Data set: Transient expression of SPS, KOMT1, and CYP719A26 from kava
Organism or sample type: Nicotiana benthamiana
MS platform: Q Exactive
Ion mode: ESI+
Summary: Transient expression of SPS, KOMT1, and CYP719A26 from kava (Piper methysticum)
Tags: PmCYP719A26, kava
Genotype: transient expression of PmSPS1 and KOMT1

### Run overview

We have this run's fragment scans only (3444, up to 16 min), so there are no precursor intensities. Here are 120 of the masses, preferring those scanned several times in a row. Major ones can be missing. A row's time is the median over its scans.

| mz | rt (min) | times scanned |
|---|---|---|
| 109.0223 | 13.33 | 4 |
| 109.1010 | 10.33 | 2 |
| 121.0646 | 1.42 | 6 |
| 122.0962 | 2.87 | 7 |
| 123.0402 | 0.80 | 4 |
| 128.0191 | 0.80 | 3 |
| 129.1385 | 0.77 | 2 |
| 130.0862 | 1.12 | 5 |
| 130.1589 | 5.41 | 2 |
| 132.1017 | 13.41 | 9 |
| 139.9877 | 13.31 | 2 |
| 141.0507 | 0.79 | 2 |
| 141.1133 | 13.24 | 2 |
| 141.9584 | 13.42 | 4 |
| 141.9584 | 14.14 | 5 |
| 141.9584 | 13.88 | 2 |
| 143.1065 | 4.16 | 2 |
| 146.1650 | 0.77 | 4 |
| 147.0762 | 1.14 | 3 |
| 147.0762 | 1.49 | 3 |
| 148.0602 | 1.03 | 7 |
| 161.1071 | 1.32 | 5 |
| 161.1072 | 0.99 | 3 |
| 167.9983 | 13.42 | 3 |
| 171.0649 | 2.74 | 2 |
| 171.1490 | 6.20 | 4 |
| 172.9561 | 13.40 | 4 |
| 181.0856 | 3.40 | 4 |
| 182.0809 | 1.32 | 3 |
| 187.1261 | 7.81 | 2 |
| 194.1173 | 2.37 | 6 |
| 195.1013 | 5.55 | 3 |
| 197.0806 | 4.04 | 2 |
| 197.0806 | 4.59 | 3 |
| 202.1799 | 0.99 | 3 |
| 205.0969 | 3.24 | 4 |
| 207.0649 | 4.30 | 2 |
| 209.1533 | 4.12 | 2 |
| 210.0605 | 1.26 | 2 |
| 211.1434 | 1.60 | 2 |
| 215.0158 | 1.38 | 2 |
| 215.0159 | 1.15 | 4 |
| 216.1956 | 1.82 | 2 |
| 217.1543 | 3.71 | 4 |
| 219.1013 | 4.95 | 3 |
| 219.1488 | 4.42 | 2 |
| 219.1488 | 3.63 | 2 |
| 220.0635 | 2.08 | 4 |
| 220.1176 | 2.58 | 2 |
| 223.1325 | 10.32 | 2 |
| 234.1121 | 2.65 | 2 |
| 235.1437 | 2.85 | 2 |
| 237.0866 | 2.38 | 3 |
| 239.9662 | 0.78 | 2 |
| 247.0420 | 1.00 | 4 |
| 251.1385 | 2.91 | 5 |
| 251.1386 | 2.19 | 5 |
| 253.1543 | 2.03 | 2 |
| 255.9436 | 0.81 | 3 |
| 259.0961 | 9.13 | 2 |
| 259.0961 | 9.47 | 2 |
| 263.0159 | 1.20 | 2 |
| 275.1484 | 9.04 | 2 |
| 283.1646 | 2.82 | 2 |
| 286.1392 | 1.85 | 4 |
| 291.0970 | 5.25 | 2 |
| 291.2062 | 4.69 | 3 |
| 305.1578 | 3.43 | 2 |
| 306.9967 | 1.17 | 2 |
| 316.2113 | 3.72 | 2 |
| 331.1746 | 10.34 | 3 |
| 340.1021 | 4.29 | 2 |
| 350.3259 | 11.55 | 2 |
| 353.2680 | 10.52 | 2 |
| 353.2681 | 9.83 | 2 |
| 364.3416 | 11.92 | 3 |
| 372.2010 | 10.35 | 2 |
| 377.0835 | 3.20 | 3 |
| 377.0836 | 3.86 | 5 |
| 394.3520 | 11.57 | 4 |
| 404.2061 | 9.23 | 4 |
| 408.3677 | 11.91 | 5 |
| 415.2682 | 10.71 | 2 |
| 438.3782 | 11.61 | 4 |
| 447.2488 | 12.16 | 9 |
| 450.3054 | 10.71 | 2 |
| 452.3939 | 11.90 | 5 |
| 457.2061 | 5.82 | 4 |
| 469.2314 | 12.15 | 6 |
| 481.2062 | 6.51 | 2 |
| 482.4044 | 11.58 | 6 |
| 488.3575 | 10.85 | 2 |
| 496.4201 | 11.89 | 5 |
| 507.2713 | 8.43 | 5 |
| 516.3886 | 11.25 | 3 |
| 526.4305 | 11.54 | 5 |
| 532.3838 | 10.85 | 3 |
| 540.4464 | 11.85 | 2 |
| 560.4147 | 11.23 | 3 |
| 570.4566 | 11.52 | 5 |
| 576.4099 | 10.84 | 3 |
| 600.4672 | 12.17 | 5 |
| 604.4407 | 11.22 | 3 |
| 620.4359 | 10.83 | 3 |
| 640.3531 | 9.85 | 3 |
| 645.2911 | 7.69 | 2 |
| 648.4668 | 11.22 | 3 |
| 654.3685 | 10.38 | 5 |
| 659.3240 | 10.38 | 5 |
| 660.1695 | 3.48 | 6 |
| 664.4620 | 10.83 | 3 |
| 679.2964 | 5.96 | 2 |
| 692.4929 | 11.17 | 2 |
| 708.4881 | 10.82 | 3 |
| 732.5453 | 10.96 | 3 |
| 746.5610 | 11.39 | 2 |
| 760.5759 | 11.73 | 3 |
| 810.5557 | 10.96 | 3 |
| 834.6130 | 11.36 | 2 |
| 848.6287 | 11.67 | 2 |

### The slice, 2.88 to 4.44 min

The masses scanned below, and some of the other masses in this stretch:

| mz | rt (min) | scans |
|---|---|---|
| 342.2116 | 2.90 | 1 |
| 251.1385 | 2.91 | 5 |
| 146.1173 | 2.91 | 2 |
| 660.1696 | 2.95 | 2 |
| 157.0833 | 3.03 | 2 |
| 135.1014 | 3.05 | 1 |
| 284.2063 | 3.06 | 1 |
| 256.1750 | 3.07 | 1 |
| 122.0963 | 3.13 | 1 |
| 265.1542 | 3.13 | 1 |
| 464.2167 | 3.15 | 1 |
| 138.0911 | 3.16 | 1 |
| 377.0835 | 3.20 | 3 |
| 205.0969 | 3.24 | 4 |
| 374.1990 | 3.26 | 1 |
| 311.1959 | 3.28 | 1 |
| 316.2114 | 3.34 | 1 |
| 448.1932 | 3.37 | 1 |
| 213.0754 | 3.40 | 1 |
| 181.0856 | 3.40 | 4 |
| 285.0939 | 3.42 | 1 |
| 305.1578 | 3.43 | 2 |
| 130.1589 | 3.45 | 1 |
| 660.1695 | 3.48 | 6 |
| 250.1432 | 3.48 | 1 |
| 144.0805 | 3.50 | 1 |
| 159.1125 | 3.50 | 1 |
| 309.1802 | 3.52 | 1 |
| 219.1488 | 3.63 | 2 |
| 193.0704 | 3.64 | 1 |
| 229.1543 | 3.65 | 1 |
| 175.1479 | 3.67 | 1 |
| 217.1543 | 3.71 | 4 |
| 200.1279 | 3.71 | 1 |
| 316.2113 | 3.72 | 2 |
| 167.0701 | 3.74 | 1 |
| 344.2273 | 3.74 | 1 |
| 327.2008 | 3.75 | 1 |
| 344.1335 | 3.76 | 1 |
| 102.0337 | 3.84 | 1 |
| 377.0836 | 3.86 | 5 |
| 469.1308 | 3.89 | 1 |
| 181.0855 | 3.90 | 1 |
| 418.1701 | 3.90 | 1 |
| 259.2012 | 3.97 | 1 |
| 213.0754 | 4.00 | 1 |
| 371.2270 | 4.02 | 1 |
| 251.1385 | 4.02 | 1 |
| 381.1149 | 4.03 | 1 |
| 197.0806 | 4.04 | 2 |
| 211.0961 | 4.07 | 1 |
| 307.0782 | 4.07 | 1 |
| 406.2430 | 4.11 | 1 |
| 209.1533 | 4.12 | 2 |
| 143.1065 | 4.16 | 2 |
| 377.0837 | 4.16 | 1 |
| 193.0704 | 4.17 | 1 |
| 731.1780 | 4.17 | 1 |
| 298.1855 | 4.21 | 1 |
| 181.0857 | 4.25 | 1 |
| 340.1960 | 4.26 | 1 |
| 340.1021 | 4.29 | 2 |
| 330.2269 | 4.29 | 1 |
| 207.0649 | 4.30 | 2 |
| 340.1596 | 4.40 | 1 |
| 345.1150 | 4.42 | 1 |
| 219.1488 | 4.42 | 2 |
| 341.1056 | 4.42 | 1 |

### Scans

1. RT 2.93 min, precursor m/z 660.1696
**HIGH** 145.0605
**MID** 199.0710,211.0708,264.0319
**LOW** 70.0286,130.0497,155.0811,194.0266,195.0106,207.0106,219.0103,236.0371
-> Composition C26H34N3O15S+; not identified further. Likely class: Carboxylic acids and derivatives.
Peak formulas, by exact mass: 264.0319 C12H10NO4S+ | 236.0371 C11H10NO3S+ | 211.0708 C9H11N2O4+ | 207.0106 C10H7O3S+ | 199.0710 C8H11N2O4+ | 195.0106 C9H7O3S+ | 194.0266 C9H8NO2S+ | 145.0605 C5H9N2O3+ | 70.0286 C3H4NO+

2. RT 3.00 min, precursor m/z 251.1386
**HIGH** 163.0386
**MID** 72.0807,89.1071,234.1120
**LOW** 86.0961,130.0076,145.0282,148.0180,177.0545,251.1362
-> Level 3: C13H18N2O3 | [M+H]+ | Caffeoyl putrescin or isomer | c1c(C=CC(=O)NCCCCN)ccc(O)c1O.
Peak formulas, by exact mass: 251.1362 C13H19N2O3+ (precursor) | 234.1120 C13H16NO3+ loss of NH3 | 163.0386 C9H7O3+ loss of C4H12N2 | 89.1071 C4H13N2+ loss of C9H6O3 | 72.0807 C4H10N+ loss of C9H9NO3

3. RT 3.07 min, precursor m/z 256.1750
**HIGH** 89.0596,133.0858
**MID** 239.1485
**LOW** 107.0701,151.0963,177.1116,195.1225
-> pentaethylene glycol, OCCOCCOCCOCCOCCO; C10H22O6, [M+NH4]+. No standard was run. Likely class: Organooxygen compounds.
Chance of each structure for C10H22O6 [M+NH4]+: pentaethylene glycol, OCCOCCOCCOCCOCCO: 0.91 | not listed: 0.09
Peak formulas, by exact mass: 239.1485 C10H23O6+ loss of NH3 | 177.1116 C8H17O4+ (*CCOCCOCCOCCO) | 151.0963 C6H15O4+ (*OCCOCCOCCO) | 133.0858 C6H13O3+ (*CCOCCOCCO) | 89.0596 C4H9O2+ (*CCOCCO)

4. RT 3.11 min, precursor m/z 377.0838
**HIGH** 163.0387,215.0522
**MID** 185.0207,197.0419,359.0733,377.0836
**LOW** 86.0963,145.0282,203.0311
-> [M+Na]+ of Chlorogenic Acid (C16H18O9); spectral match. O=C(C=Cc1ccc(O)c(O)c1)OC1CC(O)(C(=O)O)CC(O)C1O.
Peak formulas, by exact mass: 377.0836 C16H18NaO9+ (precursor) | 359.0733 C16H16NaO8+ loss of H2O | 215.0522 C7H12NaO6+ loss of C9H6O3 | 197.0419 C7H10NaO5+ loss of C9H8O4 | 185.0207 C9H6NaO3+ loss of C7H12O6 | 163.0387 C9H7O3+ caffeoyl acylium

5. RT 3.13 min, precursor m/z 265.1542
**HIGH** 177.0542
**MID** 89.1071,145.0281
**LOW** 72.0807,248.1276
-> [M+H]+, C14H20N2O3, COc1cc(C=CC(=O)NCCCCN)ccc1O, Feruloylputrescine [level 2].
Peak formulas, by exact mass: 248.1276 C14H18NO3+ loss of NH3 | 177.0542 C10H9O3+ feruloyl acylium | 145.0281 C9H5O2+ | 89.1071 C4H13N2+ (*NCCCCN) | 72.0807 C4H10N+ (*CCCCN)

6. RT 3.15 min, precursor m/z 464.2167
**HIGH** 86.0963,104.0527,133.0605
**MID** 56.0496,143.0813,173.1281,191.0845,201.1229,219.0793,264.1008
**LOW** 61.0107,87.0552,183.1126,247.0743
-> C18H34N5O7S+; most likely C18H33N5O7S as [M+H]+. No structure assigned. Likely class: Polypeptides.
Chance of each structure for C18H33N5O7S [M+H]+: CCC(C)C(N)C(=O)NC(CO)C(=O)NC(CCSC)C(=O)NC(CC(N)=O)C(=O)O (in silico): 0.13 | not listed: 0.87
Peak formulas, by exact mass: 264.1008 C9H18N3O4S+ | 201.1229 C9H17N2O3+ | 183.1126 C9H15N2O2+ | 173.1281 C8H17N2O2+ | 143.0813 C6H11N2O2+ | 133.0605 C4H9N2O3+ | 104.0527 C4H10NS+ | 87.0552 C3H7N2O+ | 86.0963 C5H12N+ | 56.0496 C3H6N+

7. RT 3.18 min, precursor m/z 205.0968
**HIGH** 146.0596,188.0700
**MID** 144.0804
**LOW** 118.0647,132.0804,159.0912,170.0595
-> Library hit: Tryptophan; C11H12N2O2; [M+H]+; NC(Cc1c[nH]c2ccccc12)C(=O)O. Alternative with the same formula: O=C(O)CNCc1c[nH]c2ccccc12.
Peak formulas, by exact mass: 188.0700 C11H10NO2+ loss of NH3 | 170.0595 C11H8NO+ loss of H2O + NH3 | 159.0912 C10H11N2+ loss of CH2O2 | 146.0596 C9H8NO+ loss of C2H5NO | 144.0804 C10H10N+ loss of CH3NO2 | 132.0804 C9H10N+ loss of C2H3NO2 | 118.0647 C8H8N+ loss of C3H5NO2

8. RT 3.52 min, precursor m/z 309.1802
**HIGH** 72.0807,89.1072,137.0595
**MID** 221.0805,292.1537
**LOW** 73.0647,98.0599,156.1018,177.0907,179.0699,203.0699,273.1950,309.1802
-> C16H25N2O4+; most likely C16H24N2O4 as [M+H]+. No structure assigned.
Chance of each structure for C16H24N2O4 [M+H]+: COc1cc(CCC(=O)CC(=O)NCCCCN)ccc1O (in silico): 0.19 | not listed: 0.81
Peak formulas, by exact mass: 309.1802 C16H25N2O4+ (precursor) | 292.1537 C16H22NO4+ loss of NH3 | 221.0805 C12H13O4+ loss of C4H12N2 | 156.1018 C8H14NO2+ loss of C8H11NO2 | 137.0595 C8H9O2+ loss of C8H16N2O2 | 98.0599 C5H8NO+ | 89.1072 C4H13N2+ | 73.0647 C4H9O+ | 72.0807 C4H10N+

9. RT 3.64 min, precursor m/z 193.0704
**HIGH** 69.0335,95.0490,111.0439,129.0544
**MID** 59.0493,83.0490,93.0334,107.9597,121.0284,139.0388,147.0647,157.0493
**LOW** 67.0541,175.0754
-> C7H12O6, seen as [M+H]+. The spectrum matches Quinic acid, O=C(O)C1(O)CC(O)C(O)C(O)C1 (MSI level 2).
Peak formulas, by exact mass: 157.0493 C7H9O4+ loss of 2 H2O | 147.0647 C6H11O4+ loss of CH2O2 | 139.0388 C7H7O3+ loss of 3 H2O | 129.0544 C6H9O3+ loss of CH2O2 + H2O | 121.0284 C7H5O2+ | 111.0439 C6H7O2+ | 95.0490 C6H7O+ | 93.0334 C6H5O+ | 83.0490 C5H7O+ loss of C2H6O5 | 69.0335 C4H5O+ loss of C3H8O5 | 67.0541 C5H7+ loss of C2H6O6

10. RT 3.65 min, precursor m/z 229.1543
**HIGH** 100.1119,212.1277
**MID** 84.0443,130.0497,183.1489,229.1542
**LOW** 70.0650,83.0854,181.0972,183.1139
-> C11H21N2O3+; most likely C11H20N2O3 as [M+H]+. No structure assigned. Likely class: Carboxylic acids and derivatives.
Chance of each structure for C11H20N2O3 [M+H]+: 2-amino-5-(cyclohexylamino)-5-oxopentanoic acid, NC(CCC(=O)NC1CCCCC1)C(=O)O: 0.49 | not listed: 0.51
Peak formulas, by exact mass: 229.1542 C11H21N2O3+ (precursor) | 212.1277 C11H18NO3+ loss of NH3 | 183.1489 C10H19N2O+ loss of CH2O2 | 130.0497 C5H8NO3+ loss of C6H13N | 100.1119 C6H14N+ loss of C5H7NO3 | 84.0443 C4H6NO+ loss of C7H15NO2 | 83.0854 C6H11+ loss of C5H10N2O3

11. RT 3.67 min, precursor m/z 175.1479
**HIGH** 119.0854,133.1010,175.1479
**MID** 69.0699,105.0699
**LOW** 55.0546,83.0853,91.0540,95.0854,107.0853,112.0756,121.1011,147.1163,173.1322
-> Composition C13H19+; not identified further.
Chance of each structure for C13H20O [M+H-H2O]+: 2,5,5-trimethyl-1,3,6,7-tetrahydronaphthalen-2-ol, CC1(O)CC=C2C(=CCCC2(C)C)C1: 0.12 | CC1=CC2=CC(O)CC(C)(C)C2CC1 (in silico): 0.03 | not listed: 0.85
Peak formulas, by exact mass: 175.1479 C13H19+ (precursor) | 147.1163 C11H15+ loss of C2H4 | 133.1010 C10H13+ loss of C3H6 | 119.0854 C9H11+ loss of C4H8 | 107.0853 C8H11+ loss of C5H8 | 105.0699 C8H9+ loss of C5H10 | 95.0854 C7H11+ loss of C6H8 | 83.0853 C6H11+ loss of C7H8 | 69.0699 C5H9+ loss of C8H10

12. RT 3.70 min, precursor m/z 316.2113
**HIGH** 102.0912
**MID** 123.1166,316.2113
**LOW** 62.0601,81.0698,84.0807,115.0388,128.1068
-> C16H30NO5+; most likely C16H29NO5 as [M+H]+. No structure assigned.
Chance of each structure for C16H29NO5 [M+H]+: COC(=O)CCC(=O)OCCN1C(C)(C)CC(O)CC1(C)C: 0.11 | CC1(C)CC(OC(=O)CCCC(=O)O)CC(C)(C)N1CCO (in silico): 0.03 | COC(=O)CCC(=O)OC1CC(C)(C)N(CCO)C(C)(C)C1 (in silico): 0.03 | not listed: 0.83
Peak formulas, by exact mass: 316.2113 C16H30NO5+ (precursor) | 128.1068 C7H14NO+ loss of C9H16O4 | 123.1166 C9H15+ loss of C7H15NO5 | 102.0912 C5H12NO+ | 81.0698 C6H9+ | 62.0601 C2H8NO+

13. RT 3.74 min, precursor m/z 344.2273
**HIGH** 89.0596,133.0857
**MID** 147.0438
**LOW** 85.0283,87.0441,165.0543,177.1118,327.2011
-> heptaethylene glycol, OCCOCCOCCOCCOCCOCCOCCO; C14H30O8, [M+NH4]+. No standard was run. Likely class: Organooxygen compounds.
Chance of each structure for C14H30O8 [M+NH4]+: heptaethylene glycol, OCCOCCOCCOCCOCCOCCOCCO: 0.94 | not listed: 0.06
Peak formulas, by exact mass: 177.1118 C8H17O4+ (*CCOCCOCCOCCO) | 165.0543 C9H9O3+ | 147.0438 C9H7O2+ | 133.0857 C6H13O3+ (*CCOCCOCCO) | 89.0596 C4H9O2+ (*CCOCCO)

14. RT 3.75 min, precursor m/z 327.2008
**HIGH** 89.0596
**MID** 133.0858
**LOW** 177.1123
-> Appears at about the same time as scan 13, and together they fit one molecule, C14H30O8, as [M+NH4]+ there and [M+H]+ here. heptaethylene glycol, OCCOCCOCCOCCOCCOCCOCCO; C14H30O8, [M+H]+. No standard was run. Likely class: Organooxygen compounds.
Chance of each structure for C14H30O8 [M+H]+: heptaethylene glycol, OCCOCCOCCOCCOCCOCCOCCO: 0.97 | not listed: 0.03
Peak formulas, by exact mass: 177.1123 C8H17O4+ (*CCOCCOCCOCCO) | 133.0858 C6H13O3+ (*CCOCCOCCO) | 89.0596 C4H9O2+ (*CCOCCO)

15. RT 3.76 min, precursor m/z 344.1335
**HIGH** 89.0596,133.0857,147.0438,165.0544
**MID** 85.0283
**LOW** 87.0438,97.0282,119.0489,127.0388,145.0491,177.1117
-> [M+NH4]+ of C15H18O8. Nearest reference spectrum 3-[4-[(2S,3R,4S,5S,6R)-3,4,5-trihydroxy-6-(hydroxymethyl)oxan-2-yl]oxyphenyl]prop-2-enoic acid, O=C(O)C=Cc1ccc(OC2OC(CO)C(O)C(O)C2O)cc1; the fit is partial, so an isomer is as likely.
Peak formulas, by exact mass: 165.0544 C9H9O3+ loss of C6H13NO5 | 147.0438 C9H7O2+ loss of C6H15NO6 | 145.0491 C6H9O4+ loss of C9H13NO4 | 133.0857 C6H13O3+ | 127.0388 C6H7O3+ | 119.0489 C8H7O+ | 97.0282 C5H5O2+ | 89.0596 C4H9O2+ | 87.0438 C4H7O2+ | 85.0283 C4H5O2+

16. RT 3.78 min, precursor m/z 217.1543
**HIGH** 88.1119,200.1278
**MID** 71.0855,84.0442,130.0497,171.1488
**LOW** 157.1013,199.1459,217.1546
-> C10H21N2O3+; most likely C10H20N2O3 as [M+H]+. No structure assigned. Likely class: Carboxylic acids and derivatives.
Chance of each structure for C10H20N2O3 [M+H]+: 2-amino-5-oxo-5-(pentylamino)pentanoic acid, CCCCCNC(=O)CCC(N)C(=O)O: 0.17 | CC(C)CCNC(=O)CCC(N)C(=O)O (in silico): 0.08 | 2-amino-5-(2-methylbutylamino)-5-oxopentanoic acid, CCC(C)CNC(=O)CCC(N)C(=O)O (in silico): 0.05 | not listed: 0.70
Peak formulas, by exact mass: 217.1546 C10H21N2O3+ (precursor) | 200.1278 C10H18NO3+ loss of NH3 | 171.1488 C9H19N2O+ loss of CH2O2 | 130.0497 C5H8NO3+ loss of C5H13N | 88.1119 C5H14N+ loss of C5H7NO3 | 84.0442 C4H6NO+ loss of C6H15NO2 | 71.0855 C5H11+ loss of C5H10N2O3

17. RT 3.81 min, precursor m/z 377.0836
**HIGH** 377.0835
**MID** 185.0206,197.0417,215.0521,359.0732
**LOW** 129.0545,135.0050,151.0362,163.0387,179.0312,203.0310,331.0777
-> Putatively Chlorogenic Acid (C16H18O9, [M+Na]+): O=C(C=Cc1ccc(O)c(O)c1)OC1CC(O)(C(=O)O)CC(O)C1O. Class: Organic oxygen compounds > Organooxygen compounds.
Peak formulas, by exact mass: 377.0835 C16H18NaO9+ (precursor) | 359.0732 C16H16NaO8+ loss of H2O | 215.0521 C7H12NaO6+ loss of C9H6O3 | 197.0417 C7H10NaO5+ loss of C9H8O4 | 185.0206 C9H6NaO3+ loss of C7H12O6 | 179.0312 C7H8NaO4+ loss of C9H10O5 | 163.0387 C9H7O3+ caffeoyl acylium

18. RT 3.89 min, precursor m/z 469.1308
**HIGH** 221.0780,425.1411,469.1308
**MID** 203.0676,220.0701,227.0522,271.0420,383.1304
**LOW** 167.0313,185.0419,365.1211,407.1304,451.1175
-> C19H26NaO12+; most likely C19H26O12 as [M+Na]+. No structure assigned.
Peak formulas, by exact mass: 469.1308 C19H26NaO12+ (precursor) | 425.1411 C18H26NaO10+ loss of CO2 | 407.1304 C18H24NaO9+ loss of CH2O3 | 383.1304 C16H24NaO9+ loss of C3H2O3 | 271.0420 C9H12NaO8+ loss of C10H14O4 | 227.0522 C8H12NaO6+ | 221.0780 C10H14NaO4+ | 220.0701 C10H13NaO4+• | 203.0676 C10H12NaO3+ | 185.0419 C6H10NaO5+

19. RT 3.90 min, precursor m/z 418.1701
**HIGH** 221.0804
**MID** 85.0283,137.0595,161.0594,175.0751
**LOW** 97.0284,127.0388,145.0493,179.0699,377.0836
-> C18H28NO10+; most likely C18H24O10 as [M+NH4]+. No structure assigned.
Peak formulas, by exact mass: 221.0804 C12H13O4+ loss of C6H15NO6 | 179.0699 C10H11O3+ | 175.0751 C11H11O2+ | 161.0594 C10H9O2+ | 137.0595 C8H9O2+ | 85.0283 C4H5O2+

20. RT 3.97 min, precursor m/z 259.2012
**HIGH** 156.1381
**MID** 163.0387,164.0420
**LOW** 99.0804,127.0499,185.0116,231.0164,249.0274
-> Tentative composition C13H27N2O3+.
Peak formulas, by exact mass: 156.1381 C9H18NO+ loss of C4H9NO2

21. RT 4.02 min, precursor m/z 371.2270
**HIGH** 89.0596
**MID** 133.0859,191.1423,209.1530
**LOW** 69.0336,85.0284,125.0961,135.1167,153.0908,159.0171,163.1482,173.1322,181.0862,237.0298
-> Tentative composition C16H35O9+.
Peak formulas, by exact mass: 209.1530 C13H21O2+ | 191.1423 C13H19O+ | 181.0862 C10H13O3+ | 173.1322 C13H17+ | 153.0908 C9H13O2+ | 135.1167 C10H15+ | 133.0859 C6H13O3+ | 125.0961 C8H13O+ | 89.0596 C4H9O2+ | 85.0284 C4H5O2+ | 69.0336 C4H5O+

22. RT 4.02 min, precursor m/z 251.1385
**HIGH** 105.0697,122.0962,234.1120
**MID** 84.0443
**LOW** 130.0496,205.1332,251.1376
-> C13H19N2O3+; most likely C13H18N2O3 as [M+H]+. No structure assigned. Likely class: Carboxylic acids and derivatives.
Chance of each structure for C13H18N2O3 [M+H]+: 2-amino-5-oxo-5-(2-phenylethylamino)pentanoic acid, NC(CCC(=O)NCCc1ccccc1)C(=O)O (in silico): 0.23 | not listed: 0.77
Peak formulas, by exact mass: 251.1376 C13H19N2O3+ (precursor) | 234.1120 C13H16NO3+ loss of NH3 | 205.1332 C12H17N2O+ loss of CH2O2 | 130.0496 C5H8NO3+ loss of C8H11N | 122.0962 C8H12N+ loss of C5H7NO3 | 105.0697 C8H9+ loss of C5H10N2O3 | 84.0443 C4H6NO+ loss of C9H13NO2

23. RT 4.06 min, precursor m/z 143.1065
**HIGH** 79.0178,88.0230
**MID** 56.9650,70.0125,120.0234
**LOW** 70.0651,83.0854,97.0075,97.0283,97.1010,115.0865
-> Tentative composition C8H15O2+. This spectrum alone may not be enough to confirm it. Some main peaks are unassigned, so the spectrum may be mixed.

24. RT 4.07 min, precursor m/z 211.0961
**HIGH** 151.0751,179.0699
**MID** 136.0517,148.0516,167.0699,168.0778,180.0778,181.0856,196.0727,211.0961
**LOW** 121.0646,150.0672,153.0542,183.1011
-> Composition C11H15O4+; not identified further.
Peak formulas, by exact mass: 211.0961 C11H15O4+ (precursor) | 196.0727 C10H12O4+• | 183.1011 C10H15O3+ loss of CO | 181.0856 C10H13O3+ loss of CH2O | 180.0778 C10H12O3+• | 179.0699 C10H11O3+ loss of CH4O | 168.0778 C9H12O3+• | 167.0699 C9H11O3+ loss of C2H4O | 153.0542 C8H9O3+ loss of C3H6O | 151.0751 C9H11O2+ loss of C2H4O2 | 148.0516 C9H8O2+• | 136.0517 C8H8O2+• | 121.0646 C8H9O+ loss of C3H6O3

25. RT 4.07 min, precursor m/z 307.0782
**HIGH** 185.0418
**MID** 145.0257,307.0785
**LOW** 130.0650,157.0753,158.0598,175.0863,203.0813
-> C13H16NaO7+; most likely C13H16O7 as [M+Na]+. No structure assigned. Likely class: Organooxygen compounds.
Chance of each structure for C13H16O7 [M+Na]+: Benzoyl-beta-D-glucoside, O=C(OC1OC(CO)C(O)C(O)C1O)c1ccccc1: 0.28 | Helicin, O=Cc1ccccc1OC1OC(CO)C(O)C(O)C1O: 0.21 | Helicid, O=Cc1ccc(OC2OC(CO)C(O)C(O)C2O)cc1: 0.04 | not listed: 0.47
Peak formulas, by exact mass: 307.0785 C13H16NaO7+ (precursor) | 185.0418 C6H10NaO5+ loss of C7H6O2 | 145.0257 C7H6NaO2+ loss of C6H10O5

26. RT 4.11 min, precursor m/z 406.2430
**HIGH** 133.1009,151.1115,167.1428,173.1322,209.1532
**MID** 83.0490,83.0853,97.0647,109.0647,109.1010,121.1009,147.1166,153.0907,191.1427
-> C19H36NO8+; most likely C19H32O8 as [M+NH4]+. No structure assigned. Likely class: Prenol lipids.
Peak formulas, by exact mass: 209.1532 C13H21O2+ loss of C6H15NO6 | 191.1427 C13H19O+ | 173.1322 C13H17+ | 167.1428 C11H19O+ | 153.0907 C9H13O2+ | 151.1115 C10H15O+ | 147.1166 C11H15+ | 133.1009 C10H13+ | 121.1009 C9H13+ | 109.1010 C8H13+ | 109.0647 C7H9O+ | 97.0647 C6H9O+ | 83.0853 C6H11+ | 83.0490 C5H7O+

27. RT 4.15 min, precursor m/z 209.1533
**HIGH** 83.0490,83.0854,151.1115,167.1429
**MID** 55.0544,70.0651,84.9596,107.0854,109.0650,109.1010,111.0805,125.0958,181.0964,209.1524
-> Precursor ion composition C13H21O2+; no structure assigned.
Peak formulas, by exact mass: 209.1524 C13H21O2+ (precursor) | 167.1429 C11H19O+ loss of C2H2O | 151.1115 C10H15O+ loss of C3H6O | 125.0958 C8H13O+ loss of C5H8O | 111.0805 C7H11O+ loss of C6H10O | 109.1010 C8H13+ loss of C5H8O2 | 109.0650 C7H9O+ loss of C6H12O | 107.0854 C8H11+ loss of C5H10O2 | 83.0854 C6H11+ loss of C7H10O2 | 83.0490 C5H7O+ loss of C8H14O | 55.0544 C4H7+ loss of C9H14O2

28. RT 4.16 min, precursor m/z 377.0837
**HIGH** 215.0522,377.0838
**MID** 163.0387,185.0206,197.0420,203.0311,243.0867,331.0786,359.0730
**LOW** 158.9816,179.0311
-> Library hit: Chlorogenic Acid; C16H18O9; [M+Na]+; O=C(C=Cc1ccc(O)c(O)c1)OC1CC(O)(C(=O)O)CC(O)C1O.
Peak formulas, by exact mass: 377.0838 C16H18NaO9+ (precursor) | 359.0730 C16H16NaO8+ loss of H2O | 331.0786 C15H16NaO7+ loss of CH2O2 | 215.0522 C7H12NaO6+ loss of C9H6O3 | 197.0420 C7H10NaO5+ loss of C9H8O4 | 185.0206 C9H6NaO3+ loss of C7H12O6 | 179.0311 C7H8NaO4+ loss of C9H10O5 | 163.0387 C9H7O3+ caffeoyl acylium

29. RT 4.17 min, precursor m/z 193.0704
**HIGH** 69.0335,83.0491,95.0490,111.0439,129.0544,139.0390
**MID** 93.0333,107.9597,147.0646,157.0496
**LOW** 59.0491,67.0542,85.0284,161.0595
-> Neutral formula C7H12O6 ([M+H]+); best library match Quinic acid, SMILES O=C(O)C1(O)CC(O)C(O)C(O)C1. Compound class: Organic oxygen compounds > Organooxygen compounds.
Peak formulas, by exact mass: 157.0496 C7H9O4+ loss of 2 H2O | 147.0646 C6H11O4+ loss of CH2O2 | 139.0390 C7H7O3+ loss of 3 H2O | 129.0544 C6H9O3+ loss of CH2O2 + H2O | 111.0439 C6H7O2+ | 95.0490 C6H7O+ | 93.0333 C6H5O+ | 85.0284 C4H5O2+ loss of C3H8O4 | 83.0491 C5H7O+ loss of C2H6O5 | 69.0335 C4H5O+ loss of C3H8O5 | 67.0542 C5H7+ loss of C2H6O6

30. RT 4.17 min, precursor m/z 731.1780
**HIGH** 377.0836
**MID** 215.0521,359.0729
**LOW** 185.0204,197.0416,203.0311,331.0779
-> Comes out with scan 28, and together they fit one molecule, C16H18O9, as [M+Na]+ there and [2M+Na]+ here. That would make the ion C32H36NaO18+.
Peak formulas, by exact mass: 377.0836 C16H18NaO9+ | 359.0729 C16H16NaO8+ | 215.0521 C7H12NaO6+

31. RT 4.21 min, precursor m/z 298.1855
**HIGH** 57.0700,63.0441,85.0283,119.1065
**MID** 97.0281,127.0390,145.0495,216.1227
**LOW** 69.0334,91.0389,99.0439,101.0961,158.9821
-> C12H28NO7+; most likely C12H24O7 as [M+NH4]+. No structure assigned. Likely class: Organooxygen compounds.
Chance of each structure for C12H24O7 [M+NH4]+: 2-(2-butoxyethoxy)-6-(hydroxymethyl)oxane-3,4,5-triol, CCCCOCCOC1OC(CO)C(O)C(O)C1O (in silico): 0.19 | not listed: 0.81
Peak formulas, by exact mass: 216.1227 C10H18NO4+ | 145.0495 C6H9O4+ | 127.0390 C6H7O3+ | 119.1065 C6H15O2+ loss of C6H13NO5 | 101.0961 C6H13O+ loss of C6H15NO6 | 97.0281 C5H5O2+ | 91.0389 C3H7O3+ | 85.0283 C4H5O2+ | 69.0334 C4H5O+ | 63.0441 C2H7O2+ | 57.0700 C4H9+

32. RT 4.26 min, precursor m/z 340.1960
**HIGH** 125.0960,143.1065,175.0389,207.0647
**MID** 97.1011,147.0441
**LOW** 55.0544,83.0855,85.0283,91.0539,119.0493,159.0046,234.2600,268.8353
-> C14H30NO8+; most likely C14H26O8 as [M+NH4]+. No structure assigned. Likely class: Fatty Acyls.
Peak formulas, by exact mass: 175.0389 C10H7O3+ | 147.0441 C9H7O2+ | 143.1065 C8H15O2+ loss of C6H15NO6 | 125.0960 C8H13O+ | 119.0493 C8H7O+ | 97.1011 C7H13+ | 85.0283 C4H5O2+ | 83.0855 C6H11+

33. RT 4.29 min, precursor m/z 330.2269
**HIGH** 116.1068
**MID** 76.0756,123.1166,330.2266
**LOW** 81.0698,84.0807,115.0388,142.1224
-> C17H32NO5+; most likely C17H31NO5 as [M+H]+. No structure assigned. Likely class: Fatty Acyls.
Chance of each structure for C17H31NO5 [M+H]+: COCCN1C(C)(C)CC(OC(=O)CCCC(=O)O)CC1(C)C (in silico): 0.09 | COCCN1C(C)(C)CC(OC(=O)CCC(=O)OC)CC1(C)C (in silico): 0.06 | not listed: 0.85
Peak formulas, by exact mass: 330.2266 C17H32NO5+ (precursor) | 142.1224 C8H16NO+ loss of C9H16O4 | 123.1166 C9H15+ | 116.1068 C6H14NO+ | 115.0388 C5H7O3+ | 81.0698 C6H9+ | 76.0756 C3H10NO+

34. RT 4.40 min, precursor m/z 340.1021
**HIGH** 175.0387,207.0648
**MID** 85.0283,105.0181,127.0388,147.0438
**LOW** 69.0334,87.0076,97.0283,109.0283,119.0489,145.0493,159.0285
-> Composition C15H18NO8+; not identified further.
Peak formulas, by exact mass: 207.0648 C11H11O4+ loss of C4H7NO4 | 175.0387 C10H7O3+ loss of C5H11NO5 | 147.0438 C9H7O2+ loss of C6H11NO6 | 127.0388 C6H7O3+ | 119.0489 C8H7O+ | 105.0181 C3H5O4+ | 97.0283 C5H5O2+ | 85.0283 C4H5O2+

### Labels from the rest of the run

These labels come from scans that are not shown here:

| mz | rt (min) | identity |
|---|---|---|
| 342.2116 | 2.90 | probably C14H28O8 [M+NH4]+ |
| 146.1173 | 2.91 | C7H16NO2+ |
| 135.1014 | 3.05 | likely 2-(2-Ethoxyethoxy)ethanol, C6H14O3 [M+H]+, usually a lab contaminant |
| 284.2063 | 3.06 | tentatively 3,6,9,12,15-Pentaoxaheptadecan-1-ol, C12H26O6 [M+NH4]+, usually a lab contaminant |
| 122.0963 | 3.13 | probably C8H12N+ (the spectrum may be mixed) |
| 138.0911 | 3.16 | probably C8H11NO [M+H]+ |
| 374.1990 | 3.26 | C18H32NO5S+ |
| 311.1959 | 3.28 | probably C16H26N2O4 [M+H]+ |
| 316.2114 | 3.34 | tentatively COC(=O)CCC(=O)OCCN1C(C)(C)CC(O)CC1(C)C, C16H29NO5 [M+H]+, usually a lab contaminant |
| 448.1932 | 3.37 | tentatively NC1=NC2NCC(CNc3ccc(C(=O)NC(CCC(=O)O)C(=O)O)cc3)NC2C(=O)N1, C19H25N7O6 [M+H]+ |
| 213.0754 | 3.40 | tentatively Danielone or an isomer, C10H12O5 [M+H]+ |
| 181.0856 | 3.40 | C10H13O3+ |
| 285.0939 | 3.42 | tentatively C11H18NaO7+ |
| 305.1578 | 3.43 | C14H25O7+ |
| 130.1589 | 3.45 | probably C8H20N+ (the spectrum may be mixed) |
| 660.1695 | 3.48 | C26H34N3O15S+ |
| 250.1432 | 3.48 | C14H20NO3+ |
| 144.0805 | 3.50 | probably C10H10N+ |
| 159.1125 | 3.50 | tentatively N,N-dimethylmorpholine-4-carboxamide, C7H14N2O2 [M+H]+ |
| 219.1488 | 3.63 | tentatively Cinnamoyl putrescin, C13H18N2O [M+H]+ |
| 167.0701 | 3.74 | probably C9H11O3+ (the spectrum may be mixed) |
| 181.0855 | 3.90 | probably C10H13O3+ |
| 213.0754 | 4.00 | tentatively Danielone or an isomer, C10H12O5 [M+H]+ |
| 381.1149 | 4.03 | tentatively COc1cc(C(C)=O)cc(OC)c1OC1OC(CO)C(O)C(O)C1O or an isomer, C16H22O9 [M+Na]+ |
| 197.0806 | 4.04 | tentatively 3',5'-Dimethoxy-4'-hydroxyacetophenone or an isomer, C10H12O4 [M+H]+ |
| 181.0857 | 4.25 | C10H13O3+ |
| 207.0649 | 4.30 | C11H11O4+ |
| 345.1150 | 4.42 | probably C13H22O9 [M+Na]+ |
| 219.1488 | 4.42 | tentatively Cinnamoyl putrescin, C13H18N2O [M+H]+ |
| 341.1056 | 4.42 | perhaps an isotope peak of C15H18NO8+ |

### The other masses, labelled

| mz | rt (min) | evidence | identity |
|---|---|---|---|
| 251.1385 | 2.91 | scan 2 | tentatively Caffeoyl putrescin or an isomer, C13H18N2O3 [M+H]+ |
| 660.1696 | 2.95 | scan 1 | C26H34N3O15S+ |
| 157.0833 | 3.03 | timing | probably [M+Na]+ of the molecule that gives 135.1014 (likely 2-(2-Ethoxyethoxy)ethanol), usually a lab contaminant |
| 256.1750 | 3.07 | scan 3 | pentaethylene glycol, C10H22O6 [M+NH4]+, usually a lab contaminant |
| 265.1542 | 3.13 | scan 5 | putatively Feruloylputrescine, C14H20N2O3 [M+H]+ |
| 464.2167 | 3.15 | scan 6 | probably C18H33N5O7S [M+H]+ |
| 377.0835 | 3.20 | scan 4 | putatively Chlorogenic Acid, C16H18O9 [M+Na]+ |
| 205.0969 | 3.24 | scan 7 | putatively Tryptophan or an isomer, C11H12N2O2 [M+H]+ |
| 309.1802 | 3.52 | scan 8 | probably C16H24N2O4 [M+H]+ |
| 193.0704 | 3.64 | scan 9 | putatively Quinic acid, C7H12O6 [M+H]+ |
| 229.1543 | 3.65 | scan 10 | probably C11H20N2O3 [M+H]+ |
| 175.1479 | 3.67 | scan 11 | C13H19+ |
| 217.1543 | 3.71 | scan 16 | probably C10H20N2O3 [M+H]+ |
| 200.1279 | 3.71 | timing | probably [M+H-NH3]+ of the molecule that gives 217.1543 (C10H20N2O3) |
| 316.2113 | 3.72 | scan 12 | probably C16H29NO5 [M+H]+ |
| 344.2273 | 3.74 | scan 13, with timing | probably [M+NH4]+ of the molecule that gives 327.2008 (heptaethylene glycol), usually a lab contaminant |
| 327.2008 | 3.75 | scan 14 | heptaethylene glycol, C14H30O8 [M+H]+, usually a lab contaminant |
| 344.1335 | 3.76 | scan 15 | tentatively 3-[4-[(2S,3R,4S,5S,6R)-3,4,5-trihydroxy-6-(hydroxymethyl)oxan-2-yl]oxyphenyl]prop-2-enoic acid or an isomer, C15H18O8 [M+NH4]+ |
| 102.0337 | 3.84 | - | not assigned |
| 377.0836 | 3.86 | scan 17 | putatively Chlorogenic Acid, C16H18O9 [M+Na]+ |
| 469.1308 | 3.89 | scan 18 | probably C19H26O12 [M+Na]+ |
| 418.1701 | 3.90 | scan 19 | probably C18H24O10 [M+NH4]+ |
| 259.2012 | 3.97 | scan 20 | tentatively C13H27N2O3+ |
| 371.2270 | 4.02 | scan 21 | tentatively C16H35O9+ |
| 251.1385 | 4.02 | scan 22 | probably C13H18N2O3 [M+H]+ |
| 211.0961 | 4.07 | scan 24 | C11H15O4+ |
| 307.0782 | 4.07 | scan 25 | probably C13H16O7 [M+Na]+ |
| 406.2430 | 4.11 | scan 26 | probably C19H32O8 [M+NH4]+ |
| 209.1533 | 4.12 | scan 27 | C13H21O2+ |
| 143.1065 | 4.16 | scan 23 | tentatively C8H15O2+ (the spectrum may be mixed) |
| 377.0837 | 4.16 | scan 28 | putatively Chlorogenic Acid, C16H18O9 [M+Na]+ |
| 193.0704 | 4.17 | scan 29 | putatively Quinic acid, C7H12O6 [M+H]+ |
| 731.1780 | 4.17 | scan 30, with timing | probably [2M+Na]+ of the molecule that gives 377.0837 (putatively Chlorogenic Acid) |
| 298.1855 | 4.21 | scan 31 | probably C12H24O7 [M+NH4]+ |
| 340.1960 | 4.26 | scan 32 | probably C14H26O8 [M+NH4]+ |
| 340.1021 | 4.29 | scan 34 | C15H18NO8+ |
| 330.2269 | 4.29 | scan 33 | probably C17H31NO5 [M+H]+ |
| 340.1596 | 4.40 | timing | probably [M+NH4]+ of the molecule that gives 345.1150 (C13H22O9) |

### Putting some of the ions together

- At 3.05 min, 2 masses probably come from one molecule, likely 2-(2-Ethoxyethoxy)ethanol (C6H14O3), usually a lab contaminant: 135.1014 [M+H]+ and 157.0833 [M+Na]+.
- At 3.71 min, 2 masses probably come from one molecule, C10H20N2O3: 217.1543 [M+H]+ and 200.1279 [M+H-NH3]+.
- At 3.75 min, 2 masses probably come from one molecule, heptaethylene glycol (C14H30O8), usually a lab contaminant: 327.2008 [M+H]+ and 344.2273 [M+NH4]+.
- At 4.16 min, 2 masses probably come from one molecule, putatively Chlorogenic Acid (C16H18O9): 377.0837 [M+Na]+ and 731.1780 [2M+Na]+.
- At 4.42 min, 2 masses probably come from one molecule, C13H22O9: 345.1150 [M+Na]+ and 340.1596 [M+NH4]+.